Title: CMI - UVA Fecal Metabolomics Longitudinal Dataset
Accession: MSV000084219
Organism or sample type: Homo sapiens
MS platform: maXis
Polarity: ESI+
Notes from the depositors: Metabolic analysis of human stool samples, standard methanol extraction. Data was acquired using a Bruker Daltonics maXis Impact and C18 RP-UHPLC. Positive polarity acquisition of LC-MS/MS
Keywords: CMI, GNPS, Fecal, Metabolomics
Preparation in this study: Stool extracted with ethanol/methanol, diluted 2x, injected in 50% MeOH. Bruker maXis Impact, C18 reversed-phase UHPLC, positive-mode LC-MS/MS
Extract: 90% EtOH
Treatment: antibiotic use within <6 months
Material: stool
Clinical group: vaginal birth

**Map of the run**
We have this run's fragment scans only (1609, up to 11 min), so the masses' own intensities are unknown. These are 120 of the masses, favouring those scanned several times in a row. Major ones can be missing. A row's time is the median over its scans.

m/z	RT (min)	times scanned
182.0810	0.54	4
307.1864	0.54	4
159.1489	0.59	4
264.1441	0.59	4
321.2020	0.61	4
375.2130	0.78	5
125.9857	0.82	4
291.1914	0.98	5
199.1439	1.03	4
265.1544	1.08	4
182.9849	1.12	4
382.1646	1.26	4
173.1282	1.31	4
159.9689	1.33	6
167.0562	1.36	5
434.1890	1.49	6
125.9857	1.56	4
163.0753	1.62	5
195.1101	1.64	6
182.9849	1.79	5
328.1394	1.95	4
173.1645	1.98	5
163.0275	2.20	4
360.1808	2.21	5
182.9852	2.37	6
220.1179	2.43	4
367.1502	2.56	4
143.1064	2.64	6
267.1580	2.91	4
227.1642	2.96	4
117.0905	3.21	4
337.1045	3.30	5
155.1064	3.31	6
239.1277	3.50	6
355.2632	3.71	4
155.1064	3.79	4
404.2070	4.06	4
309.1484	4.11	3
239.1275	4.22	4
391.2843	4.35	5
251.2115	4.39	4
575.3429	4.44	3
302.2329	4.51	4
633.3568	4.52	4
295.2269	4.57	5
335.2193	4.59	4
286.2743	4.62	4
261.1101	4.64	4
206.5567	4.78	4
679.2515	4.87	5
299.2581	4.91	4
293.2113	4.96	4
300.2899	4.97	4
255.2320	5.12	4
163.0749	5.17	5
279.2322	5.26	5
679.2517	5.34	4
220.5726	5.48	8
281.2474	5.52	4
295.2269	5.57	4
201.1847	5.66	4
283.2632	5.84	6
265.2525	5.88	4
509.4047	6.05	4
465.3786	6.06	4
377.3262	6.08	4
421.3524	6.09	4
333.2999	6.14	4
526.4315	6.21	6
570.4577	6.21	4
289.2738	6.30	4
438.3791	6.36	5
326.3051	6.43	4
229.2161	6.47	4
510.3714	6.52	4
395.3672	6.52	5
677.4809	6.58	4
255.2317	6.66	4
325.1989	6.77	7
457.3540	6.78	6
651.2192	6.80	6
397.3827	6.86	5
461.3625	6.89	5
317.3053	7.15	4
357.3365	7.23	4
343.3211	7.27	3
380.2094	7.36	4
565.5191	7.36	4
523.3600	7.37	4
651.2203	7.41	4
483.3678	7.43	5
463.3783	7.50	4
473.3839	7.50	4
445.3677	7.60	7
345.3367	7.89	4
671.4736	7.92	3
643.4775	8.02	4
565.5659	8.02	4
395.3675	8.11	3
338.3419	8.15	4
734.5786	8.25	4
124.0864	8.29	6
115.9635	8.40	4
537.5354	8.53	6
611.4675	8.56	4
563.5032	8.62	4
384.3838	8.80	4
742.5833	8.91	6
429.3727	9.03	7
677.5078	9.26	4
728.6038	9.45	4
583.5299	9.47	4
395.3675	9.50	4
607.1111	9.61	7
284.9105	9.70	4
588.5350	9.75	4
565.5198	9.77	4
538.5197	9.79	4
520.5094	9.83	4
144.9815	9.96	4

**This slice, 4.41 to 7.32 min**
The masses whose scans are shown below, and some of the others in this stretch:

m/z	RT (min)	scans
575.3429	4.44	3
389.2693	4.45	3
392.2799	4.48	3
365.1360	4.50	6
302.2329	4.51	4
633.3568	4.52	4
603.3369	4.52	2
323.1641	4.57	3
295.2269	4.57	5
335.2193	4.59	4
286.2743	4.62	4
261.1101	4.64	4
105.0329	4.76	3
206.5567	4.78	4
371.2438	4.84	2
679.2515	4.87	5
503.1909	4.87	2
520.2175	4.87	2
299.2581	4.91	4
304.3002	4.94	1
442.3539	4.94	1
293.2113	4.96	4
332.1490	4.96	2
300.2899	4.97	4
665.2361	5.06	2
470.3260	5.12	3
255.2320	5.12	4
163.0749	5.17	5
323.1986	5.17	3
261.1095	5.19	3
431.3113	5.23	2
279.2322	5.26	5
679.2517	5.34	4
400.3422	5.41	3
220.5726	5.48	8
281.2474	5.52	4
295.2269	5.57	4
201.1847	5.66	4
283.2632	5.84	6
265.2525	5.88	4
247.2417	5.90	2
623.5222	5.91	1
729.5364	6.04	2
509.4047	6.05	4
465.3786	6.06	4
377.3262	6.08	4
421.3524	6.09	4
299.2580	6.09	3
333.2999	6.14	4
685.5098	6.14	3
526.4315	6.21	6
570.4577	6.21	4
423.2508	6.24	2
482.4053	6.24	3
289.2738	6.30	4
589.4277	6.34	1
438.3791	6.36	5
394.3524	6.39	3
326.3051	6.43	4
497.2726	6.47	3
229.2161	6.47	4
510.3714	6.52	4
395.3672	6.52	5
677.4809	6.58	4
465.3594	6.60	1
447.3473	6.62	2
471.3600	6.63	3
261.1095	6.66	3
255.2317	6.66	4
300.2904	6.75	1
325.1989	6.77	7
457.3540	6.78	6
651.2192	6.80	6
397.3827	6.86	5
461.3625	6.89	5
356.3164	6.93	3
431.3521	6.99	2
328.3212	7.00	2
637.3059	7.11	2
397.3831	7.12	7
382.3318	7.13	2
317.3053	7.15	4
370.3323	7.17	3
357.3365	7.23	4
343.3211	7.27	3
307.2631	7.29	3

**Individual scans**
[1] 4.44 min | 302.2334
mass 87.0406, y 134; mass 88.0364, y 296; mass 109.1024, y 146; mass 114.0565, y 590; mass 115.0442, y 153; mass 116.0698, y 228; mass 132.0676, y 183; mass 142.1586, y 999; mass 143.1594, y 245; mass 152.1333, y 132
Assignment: Tentative composition C16H32NO4+. This scan alone may not settle the call. Some main peaks are unassigned, so the spectrum may be mixed.

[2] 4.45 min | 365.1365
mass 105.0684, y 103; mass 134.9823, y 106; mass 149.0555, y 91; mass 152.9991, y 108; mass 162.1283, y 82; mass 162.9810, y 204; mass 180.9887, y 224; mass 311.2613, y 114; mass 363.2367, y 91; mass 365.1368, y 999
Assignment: Tentative composition C20H22NaO5+. Another ion of the same compound would help confirm this.

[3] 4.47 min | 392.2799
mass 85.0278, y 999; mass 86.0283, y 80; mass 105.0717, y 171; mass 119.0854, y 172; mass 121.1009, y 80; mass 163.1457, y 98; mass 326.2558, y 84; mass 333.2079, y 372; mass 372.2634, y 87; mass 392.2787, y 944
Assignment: Tentative composition C23H38NO4+. Confidence 0.83.
Annotated peaks:
- 85.0278 = C4H5O2+
- 119.0854 = C9H11+
- 121.1009 = C9H13+
- 392.2787 = C23H38NO4+ precursor

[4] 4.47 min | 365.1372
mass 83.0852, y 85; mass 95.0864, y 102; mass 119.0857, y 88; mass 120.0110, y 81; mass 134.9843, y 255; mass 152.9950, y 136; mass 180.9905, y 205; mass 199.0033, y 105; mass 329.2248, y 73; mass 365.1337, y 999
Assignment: Low-mass fragments fit 119.0857 C9H11+, 83.0852 C6H11+. No confident formula. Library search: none.

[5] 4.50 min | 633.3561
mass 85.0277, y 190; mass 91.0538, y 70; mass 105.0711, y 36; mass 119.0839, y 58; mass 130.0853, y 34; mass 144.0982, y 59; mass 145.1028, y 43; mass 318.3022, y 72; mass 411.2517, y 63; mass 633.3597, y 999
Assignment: Low-mass fragments fit 91.0538 C7H7+, 85.0277 C4H5O2+. No confident formula. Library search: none.

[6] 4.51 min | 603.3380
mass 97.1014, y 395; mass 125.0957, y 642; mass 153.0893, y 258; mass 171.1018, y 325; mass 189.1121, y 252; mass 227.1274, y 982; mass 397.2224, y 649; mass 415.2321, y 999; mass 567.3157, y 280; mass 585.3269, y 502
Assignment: Tentative composition C30H51O12+.
Annotated peaks:
- 97.1014 = C7H13+
- 125.0957 = C8H13O+
- 171.1018 = C9H15O3+
- 189.1121 = C9H17O4+
- 227.1274 = C12H19O4+
- 415.2321 = C21H35O8+ loss of C9H16O4
- 567.3157 = C30H47O10+ loss of 2 H2O
- 585.3269 = C30H49O11+ loss of H2O

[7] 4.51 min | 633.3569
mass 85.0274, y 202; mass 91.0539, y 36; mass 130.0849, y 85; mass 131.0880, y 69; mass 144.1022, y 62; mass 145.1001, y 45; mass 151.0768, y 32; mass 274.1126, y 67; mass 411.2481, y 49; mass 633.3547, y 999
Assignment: Low-mass fragments fit 91.0539 C7H7+. No confident formula. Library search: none.

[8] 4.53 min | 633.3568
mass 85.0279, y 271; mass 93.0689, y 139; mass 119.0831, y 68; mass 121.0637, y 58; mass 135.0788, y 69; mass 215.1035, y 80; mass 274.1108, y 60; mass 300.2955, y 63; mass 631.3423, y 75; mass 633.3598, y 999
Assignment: Low-mass fragments fit 85.0279 C4H5O2+. No confident formula. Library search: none.

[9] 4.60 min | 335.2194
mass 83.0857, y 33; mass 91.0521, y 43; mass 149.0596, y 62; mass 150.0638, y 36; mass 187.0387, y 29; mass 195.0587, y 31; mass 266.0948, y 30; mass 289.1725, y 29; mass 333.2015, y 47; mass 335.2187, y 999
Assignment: Tentative composition C18H32NaO4+.

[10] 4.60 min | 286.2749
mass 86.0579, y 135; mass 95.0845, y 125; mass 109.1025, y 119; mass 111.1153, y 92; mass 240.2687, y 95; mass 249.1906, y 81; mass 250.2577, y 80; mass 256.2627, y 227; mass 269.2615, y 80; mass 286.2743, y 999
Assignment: Composition C17H36NO2+; not identified further. This scan alone may not settle the call.

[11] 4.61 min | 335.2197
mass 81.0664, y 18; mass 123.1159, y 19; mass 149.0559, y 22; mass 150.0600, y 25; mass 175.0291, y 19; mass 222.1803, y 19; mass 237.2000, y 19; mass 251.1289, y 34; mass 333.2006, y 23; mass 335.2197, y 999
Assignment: Tentative composition C18H32NaO4+. This scan alone may not settle the call.

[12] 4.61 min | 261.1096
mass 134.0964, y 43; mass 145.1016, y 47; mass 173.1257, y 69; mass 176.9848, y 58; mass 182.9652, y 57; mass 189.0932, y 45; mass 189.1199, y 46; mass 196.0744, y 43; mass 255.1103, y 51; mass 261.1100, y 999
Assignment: Tentative composition C13H18NaO4+. This scan alone may not settle the call.

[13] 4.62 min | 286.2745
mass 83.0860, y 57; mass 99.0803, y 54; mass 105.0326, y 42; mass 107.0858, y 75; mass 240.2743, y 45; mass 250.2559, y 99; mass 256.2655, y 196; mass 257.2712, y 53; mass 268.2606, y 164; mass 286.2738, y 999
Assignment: Tentative composition C17H36NO2+.

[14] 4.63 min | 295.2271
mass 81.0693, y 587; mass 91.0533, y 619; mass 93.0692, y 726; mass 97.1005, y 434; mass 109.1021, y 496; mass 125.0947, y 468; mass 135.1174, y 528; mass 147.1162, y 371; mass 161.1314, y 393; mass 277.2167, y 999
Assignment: Composition C18H31O3+; not identified further.

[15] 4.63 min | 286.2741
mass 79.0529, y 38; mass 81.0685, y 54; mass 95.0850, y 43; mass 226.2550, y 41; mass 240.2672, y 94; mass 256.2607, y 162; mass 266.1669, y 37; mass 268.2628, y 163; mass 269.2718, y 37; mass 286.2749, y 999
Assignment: Likely formula C17H35NO2 ([M+H]+, ion C17H36NO2+).

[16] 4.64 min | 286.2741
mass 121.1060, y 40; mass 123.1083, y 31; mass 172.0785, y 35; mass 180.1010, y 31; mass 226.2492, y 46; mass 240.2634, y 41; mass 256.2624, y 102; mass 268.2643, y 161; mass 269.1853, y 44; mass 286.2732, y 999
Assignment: Likely formula C17H35NO2 ([M+H]+, ion C17H36NO2+).

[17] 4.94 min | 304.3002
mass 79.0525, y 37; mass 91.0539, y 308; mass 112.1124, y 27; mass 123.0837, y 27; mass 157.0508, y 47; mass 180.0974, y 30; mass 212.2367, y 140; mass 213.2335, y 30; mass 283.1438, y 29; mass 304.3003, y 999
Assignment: Composition C21H38N+; not identified further. Confidence 1.00. Class: Benzene and substituted derivatives.
Annotated peaks:
- 91.0539 = C7H7+
- 112.1124 = C7H14N+ loss of C14H24
- 212.2367 = C14H30N+ loss of C7H8
- 304.3003 = C21H38N+ precursor

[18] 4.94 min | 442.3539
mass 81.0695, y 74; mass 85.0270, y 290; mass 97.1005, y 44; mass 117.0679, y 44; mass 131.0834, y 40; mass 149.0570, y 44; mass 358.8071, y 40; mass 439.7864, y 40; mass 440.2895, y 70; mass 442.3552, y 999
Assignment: Low-mass fragments fit 97.1005 C7H13+, 81.0695 C6H9+. No confident formula. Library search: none.

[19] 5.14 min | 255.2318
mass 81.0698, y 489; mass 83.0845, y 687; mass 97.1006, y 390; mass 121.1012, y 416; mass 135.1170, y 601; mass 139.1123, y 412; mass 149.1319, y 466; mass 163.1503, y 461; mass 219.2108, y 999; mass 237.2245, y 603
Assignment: Composition C16H31O2+; not identified further. Confidence 1.00.
Annotated peaks:
- 81.0698 = C6H9+ loss of C10H22O2
- 83.0845 = C6H11+ loss of C10H20O2
- 97.1006 = C7H13+ loss of C9H18O2
- 121.1012 = C9H13+
- 135.1170 = C10H15+
- 139.1123 = C9H15O+ loss of C7H16O
- 219.2108 = C16H27+ loss of 2 H2O

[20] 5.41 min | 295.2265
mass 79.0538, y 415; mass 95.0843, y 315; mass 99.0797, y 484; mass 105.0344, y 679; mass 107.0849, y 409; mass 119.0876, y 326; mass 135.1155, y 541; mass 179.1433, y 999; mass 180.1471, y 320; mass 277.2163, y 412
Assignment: Composition C18H31O3+; not identified further. Confidence 1.00.
Annotated peaks:
- 79.0538 = C6H7+
- 95.0843 = C7H11+
- 99.0797 = C6H11O+ loss of C12H20O2
- 107.0849 = C8H11+ loss of C10H20O3
- 135.1155 = C10H15+ loss of C8H16O3
- 179.1433 = C12H19O+ loss of C6H12O2
- 277.2163 = C18H29O2+ loss of H2O

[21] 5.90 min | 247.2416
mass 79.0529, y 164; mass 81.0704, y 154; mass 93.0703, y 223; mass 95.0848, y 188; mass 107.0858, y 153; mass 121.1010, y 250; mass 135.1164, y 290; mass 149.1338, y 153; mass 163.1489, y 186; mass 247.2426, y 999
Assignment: Composition C18H31+; not identified further. Confidence 1.00.
Annotated peaks:
- 81.0704 = C6H9+ loss of C12H22
- 93.0703 = C7H9+ loss of C11H22
- 95.0848 = C7H11+ loss of C11H20
- 107.0858 = C8H11+ loss of C10H20
- 121.1010 = C9H13+ loss of C9H18
- 135.1164 = C10H15+ loss of C8H16
- 247.2426 = C18H31+ precursor

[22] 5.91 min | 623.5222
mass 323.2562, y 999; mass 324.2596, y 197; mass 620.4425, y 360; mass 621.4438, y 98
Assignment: Composition C36H72NaO6+; not identified further. Confidence 0.97.
Annotated peaks:
- 323.2562 = C20H35O3+

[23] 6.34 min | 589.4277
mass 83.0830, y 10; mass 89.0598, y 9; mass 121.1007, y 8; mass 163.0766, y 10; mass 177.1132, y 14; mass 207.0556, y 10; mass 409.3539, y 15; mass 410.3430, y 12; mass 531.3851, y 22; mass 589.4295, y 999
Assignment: Low-mass fragments fit 121.1007 C9H13+, 89.0598 C4H9O2+. No confident formula. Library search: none.

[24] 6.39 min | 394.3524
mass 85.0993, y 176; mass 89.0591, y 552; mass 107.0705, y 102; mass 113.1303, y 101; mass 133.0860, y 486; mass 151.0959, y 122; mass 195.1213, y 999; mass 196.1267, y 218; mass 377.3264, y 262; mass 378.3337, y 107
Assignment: Likely formula C21H44O5 ([M+NH4]+, ion C21H48NO5+). Confidence 0.93. Class: Organooxygen compounds.
Annotated peaks:
- 107.0705 = C4H11O3+
- 151.0959 = C6H15O4+
- 195.1213 = C8H19O5+ loss of C13H29N

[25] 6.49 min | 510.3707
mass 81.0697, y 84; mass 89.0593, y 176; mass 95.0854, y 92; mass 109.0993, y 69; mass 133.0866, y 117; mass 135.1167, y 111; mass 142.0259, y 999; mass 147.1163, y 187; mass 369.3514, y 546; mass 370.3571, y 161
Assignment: C29H52NO4P, [M+H]+: CC(C)CCCC(C)C1CCC2C3CC=C4CC(OP(=O)(O)OCCN)CCC4(C)C3CCC12C or an isomer (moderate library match).
Annotated peaks:
- 81.0697 = C6H9+
- 95.0854 = C7H11+
- 135.1167 = C10H15+
- 142.0259 = C2H9NO4P+
- 147.1163 = C11H15+
- 369.3514 = C27H45+ loss of C2H8NO4P

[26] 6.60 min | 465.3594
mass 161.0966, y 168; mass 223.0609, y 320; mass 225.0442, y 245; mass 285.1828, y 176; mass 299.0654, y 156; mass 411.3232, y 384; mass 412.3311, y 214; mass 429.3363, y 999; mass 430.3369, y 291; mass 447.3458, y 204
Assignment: Losses from the precursor: 2 H2O to 429.3363. No confident formula. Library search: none.

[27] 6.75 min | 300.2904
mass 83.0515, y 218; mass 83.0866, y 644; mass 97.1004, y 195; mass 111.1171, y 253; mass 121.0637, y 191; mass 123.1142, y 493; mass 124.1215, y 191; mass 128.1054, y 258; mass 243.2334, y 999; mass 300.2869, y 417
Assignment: Tentative composition C18H38NO2+. Another ion of the same compound would help confirm this. Some main peaks are unassigned, so the spectrum may be mixed.

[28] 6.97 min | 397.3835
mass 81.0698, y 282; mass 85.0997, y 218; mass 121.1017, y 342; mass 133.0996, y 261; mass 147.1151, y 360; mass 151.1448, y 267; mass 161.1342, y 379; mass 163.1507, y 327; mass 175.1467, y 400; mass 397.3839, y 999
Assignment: Low-mass fragments fit 81.0698 C6H9+. No confident formula. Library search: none.

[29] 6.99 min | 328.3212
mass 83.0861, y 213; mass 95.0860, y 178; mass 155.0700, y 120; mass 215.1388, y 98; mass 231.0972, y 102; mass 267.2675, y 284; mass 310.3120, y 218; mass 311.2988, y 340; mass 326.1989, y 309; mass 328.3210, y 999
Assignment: Composition C20H42NO2+; not identified further.

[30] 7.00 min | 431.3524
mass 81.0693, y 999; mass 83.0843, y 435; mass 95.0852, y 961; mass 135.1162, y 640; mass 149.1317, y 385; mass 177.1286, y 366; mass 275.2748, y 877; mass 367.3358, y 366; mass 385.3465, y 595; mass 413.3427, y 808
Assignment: Losses from the precursor: CH2O2 to 385.3465, CH2O2 + H2O to 367.3358. Low-mass fragments fit 149.1317 C11H17+, 135.1162 C10H15+, 95.0852 C7H11+, 81.0693 C6H9+. No confident formula. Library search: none.

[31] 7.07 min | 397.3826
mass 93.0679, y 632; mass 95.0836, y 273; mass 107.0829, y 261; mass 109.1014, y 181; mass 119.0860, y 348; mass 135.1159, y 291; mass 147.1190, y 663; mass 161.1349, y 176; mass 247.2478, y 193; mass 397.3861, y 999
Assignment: No confident formula. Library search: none.

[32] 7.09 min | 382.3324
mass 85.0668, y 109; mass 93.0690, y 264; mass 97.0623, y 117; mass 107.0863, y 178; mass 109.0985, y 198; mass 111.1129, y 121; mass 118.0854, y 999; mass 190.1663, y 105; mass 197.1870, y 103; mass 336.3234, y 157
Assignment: Likely formula C23H43NO3 ([M+H]+, ion C23H44NO3+). Confidence 0.83.
Annotated peaks:
- 93.0690 = C7H9+
- 118.0854 = C5H12NO2+

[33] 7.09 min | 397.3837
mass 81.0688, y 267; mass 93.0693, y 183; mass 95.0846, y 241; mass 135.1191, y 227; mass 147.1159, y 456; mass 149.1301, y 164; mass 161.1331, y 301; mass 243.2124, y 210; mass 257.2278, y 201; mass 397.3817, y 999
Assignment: Tentative composition C29H49+.

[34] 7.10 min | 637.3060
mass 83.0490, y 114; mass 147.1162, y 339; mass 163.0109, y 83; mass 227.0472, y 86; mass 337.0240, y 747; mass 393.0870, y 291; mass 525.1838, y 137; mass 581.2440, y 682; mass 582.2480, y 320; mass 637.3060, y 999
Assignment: Tentative composition C33H51O8P2+. Confidence 0.70.
Annotated peaks:
- 83.0490 = C5H7O+
- 147.1162 = C11H15+
- 337.0240 = C18H10O5P+
- 637.3060 = C33H51O8P2+ precursor
Possible structures for C33H50O8P2 [M+H]+ (probability):
- 48% CC(C)(C)c1ccc(OP2(=O)OCC3(CO2)COP(=O)(Oc2ccc(C(C)(C)C)cc2C(C)(C)C)OC3)c(C(C)(C)C)c1
- 52% other

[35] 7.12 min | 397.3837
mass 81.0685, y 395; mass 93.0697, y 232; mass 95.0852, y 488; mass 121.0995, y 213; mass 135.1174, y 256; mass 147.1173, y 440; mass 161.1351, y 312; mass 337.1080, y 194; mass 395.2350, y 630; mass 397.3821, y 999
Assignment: Tentative composition C29H49+. This scan alone may not settle the call.

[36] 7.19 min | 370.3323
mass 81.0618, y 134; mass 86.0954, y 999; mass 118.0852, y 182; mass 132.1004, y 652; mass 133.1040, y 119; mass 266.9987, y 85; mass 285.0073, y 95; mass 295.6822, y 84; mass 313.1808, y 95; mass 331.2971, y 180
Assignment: Composition C22H44NO3+; not identified further. Confidence 0.97.
Annotated peaks:
- 86.0954 = C5H12N+
- 118.0852 = C5H12NO2+

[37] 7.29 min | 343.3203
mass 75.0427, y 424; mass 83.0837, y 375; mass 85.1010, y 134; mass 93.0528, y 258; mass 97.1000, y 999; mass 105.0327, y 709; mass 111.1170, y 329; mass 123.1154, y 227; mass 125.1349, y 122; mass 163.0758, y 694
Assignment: A weak lead: MG O-18:1, C21H42O3, [M+H]+.

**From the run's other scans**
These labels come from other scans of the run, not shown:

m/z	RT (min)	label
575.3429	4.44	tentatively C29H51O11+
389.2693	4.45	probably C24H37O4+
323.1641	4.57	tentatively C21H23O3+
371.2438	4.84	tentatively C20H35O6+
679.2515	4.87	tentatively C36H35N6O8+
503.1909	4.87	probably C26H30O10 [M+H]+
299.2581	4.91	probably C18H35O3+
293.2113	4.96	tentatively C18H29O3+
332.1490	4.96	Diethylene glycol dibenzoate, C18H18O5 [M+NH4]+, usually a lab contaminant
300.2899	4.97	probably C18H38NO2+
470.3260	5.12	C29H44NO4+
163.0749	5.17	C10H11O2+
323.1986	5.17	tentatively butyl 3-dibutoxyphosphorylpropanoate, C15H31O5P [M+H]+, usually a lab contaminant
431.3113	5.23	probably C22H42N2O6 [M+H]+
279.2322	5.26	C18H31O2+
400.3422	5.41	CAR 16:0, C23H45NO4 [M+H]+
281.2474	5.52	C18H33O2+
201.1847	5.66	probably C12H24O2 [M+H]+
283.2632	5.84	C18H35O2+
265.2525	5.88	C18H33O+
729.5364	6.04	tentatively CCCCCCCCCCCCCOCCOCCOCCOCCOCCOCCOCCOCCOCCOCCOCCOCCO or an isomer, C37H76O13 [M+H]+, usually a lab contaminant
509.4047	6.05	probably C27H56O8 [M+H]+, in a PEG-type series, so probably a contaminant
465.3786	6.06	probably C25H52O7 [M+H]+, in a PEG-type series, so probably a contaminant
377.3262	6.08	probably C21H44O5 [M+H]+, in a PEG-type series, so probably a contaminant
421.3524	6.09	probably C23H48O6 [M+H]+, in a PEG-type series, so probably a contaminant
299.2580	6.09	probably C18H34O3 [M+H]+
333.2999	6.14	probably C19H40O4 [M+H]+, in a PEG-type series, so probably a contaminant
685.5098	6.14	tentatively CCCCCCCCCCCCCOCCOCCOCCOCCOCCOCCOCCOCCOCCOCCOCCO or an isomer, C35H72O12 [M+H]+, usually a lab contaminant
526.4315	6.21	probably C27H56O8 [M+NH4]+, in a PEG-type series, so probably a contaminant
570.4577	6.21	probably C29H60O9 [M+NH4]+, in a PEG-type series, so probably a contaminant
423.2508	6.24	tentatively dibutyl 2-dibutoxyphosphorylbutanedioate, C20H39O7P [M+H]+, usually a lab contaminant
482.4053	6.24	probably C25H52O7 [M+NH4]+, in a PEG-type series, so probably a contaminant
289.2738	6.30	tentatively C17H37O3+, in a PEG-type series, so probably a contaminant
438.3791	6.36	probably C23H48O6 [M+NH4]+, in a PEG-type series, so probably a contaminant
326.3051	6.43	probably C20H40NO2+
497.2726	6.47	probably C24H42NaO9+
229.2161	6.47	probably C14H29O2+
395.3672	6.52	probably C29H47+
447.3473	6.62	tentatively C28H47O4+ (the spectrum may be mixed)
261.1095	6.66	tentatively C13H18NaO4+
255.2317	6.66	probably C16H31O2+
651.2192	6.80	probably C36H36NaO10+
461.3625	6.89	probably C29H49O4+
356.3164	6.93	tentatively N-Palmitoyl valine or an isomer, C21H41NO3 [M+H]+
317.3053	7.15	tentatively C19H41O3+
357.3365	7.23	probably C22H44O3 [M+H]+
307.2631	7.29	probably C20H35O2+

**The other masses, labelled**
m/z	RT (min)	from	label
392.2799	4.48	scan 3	tentatively C23H38NO4+
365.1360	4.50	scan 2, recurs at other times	tentatively C20H22NaO5+ (perhaps background, or a peak's tail)
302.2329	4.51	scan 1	tentatively C16H32NO4+ (the spectrum may be mixed)
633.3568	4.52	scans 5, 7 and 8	no label
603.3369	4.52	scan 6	tentatively C30H51O12+
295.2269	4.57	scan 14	probably C18H31O3+
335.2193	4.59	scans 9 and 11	tentatively C18H32NaO4+
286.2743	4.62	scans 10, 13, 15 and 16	probably C17H35NO2 [M+H]+
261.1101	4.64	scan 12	tentatively C13H18NaO4+
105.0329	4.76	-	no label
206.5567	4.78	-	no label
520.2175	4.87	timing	probably [M+NH4]+ of the molecule that gives 503.1909 (C26H30O10)
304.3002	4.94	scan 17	C21H38N+
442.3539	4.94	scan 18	no label
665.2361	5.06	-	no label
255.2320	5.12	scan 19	C16H31O2+
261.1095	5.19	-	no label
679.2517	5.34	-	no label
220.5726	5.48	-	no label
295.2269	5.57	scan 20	C18H31O3+
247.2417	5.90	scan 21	C18H31+
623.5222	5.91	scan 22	C36H72NaO6+
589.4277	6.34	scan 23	no label
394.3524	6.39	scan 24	probably C21H44O5 [M+NH4]+, in a PEG-type series, so probably a contaminant
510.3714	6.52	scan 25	tentatively CC(C)CCCC(C)C1CCC2C3CC=C4CC(OP(=O)(O)OCCN)CCC4(C)C3CCC12C or an isomer, C29H52NO4P [M+H]+
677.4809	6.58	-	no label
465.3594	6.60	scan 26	no label
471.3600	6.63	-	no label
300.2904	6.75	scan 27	tentatively C18H38NO2+ (the spectrum may be mixed)
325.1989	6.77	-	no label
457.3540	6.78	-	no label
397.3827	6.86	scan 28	no label
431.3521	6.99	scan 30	no label
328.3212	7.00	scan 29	probably C20H42NO2+
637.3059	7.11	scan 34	tentatively C33H51O8P2+
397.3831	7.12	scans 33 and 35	tentatively C29H49+
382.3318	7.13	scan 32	probably C23H43NO3 [M+H]+
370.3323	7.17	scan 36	C22H44NO3+
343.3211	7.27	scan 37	tentatively MG O-18:1, C21H42O3 [M+H]+

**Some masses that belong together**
- At 4.87 min, 2 masses probably come from one molecule, C26H30O10: 503.1909 [M+H]+ and 520.2175 [M+NH4]+.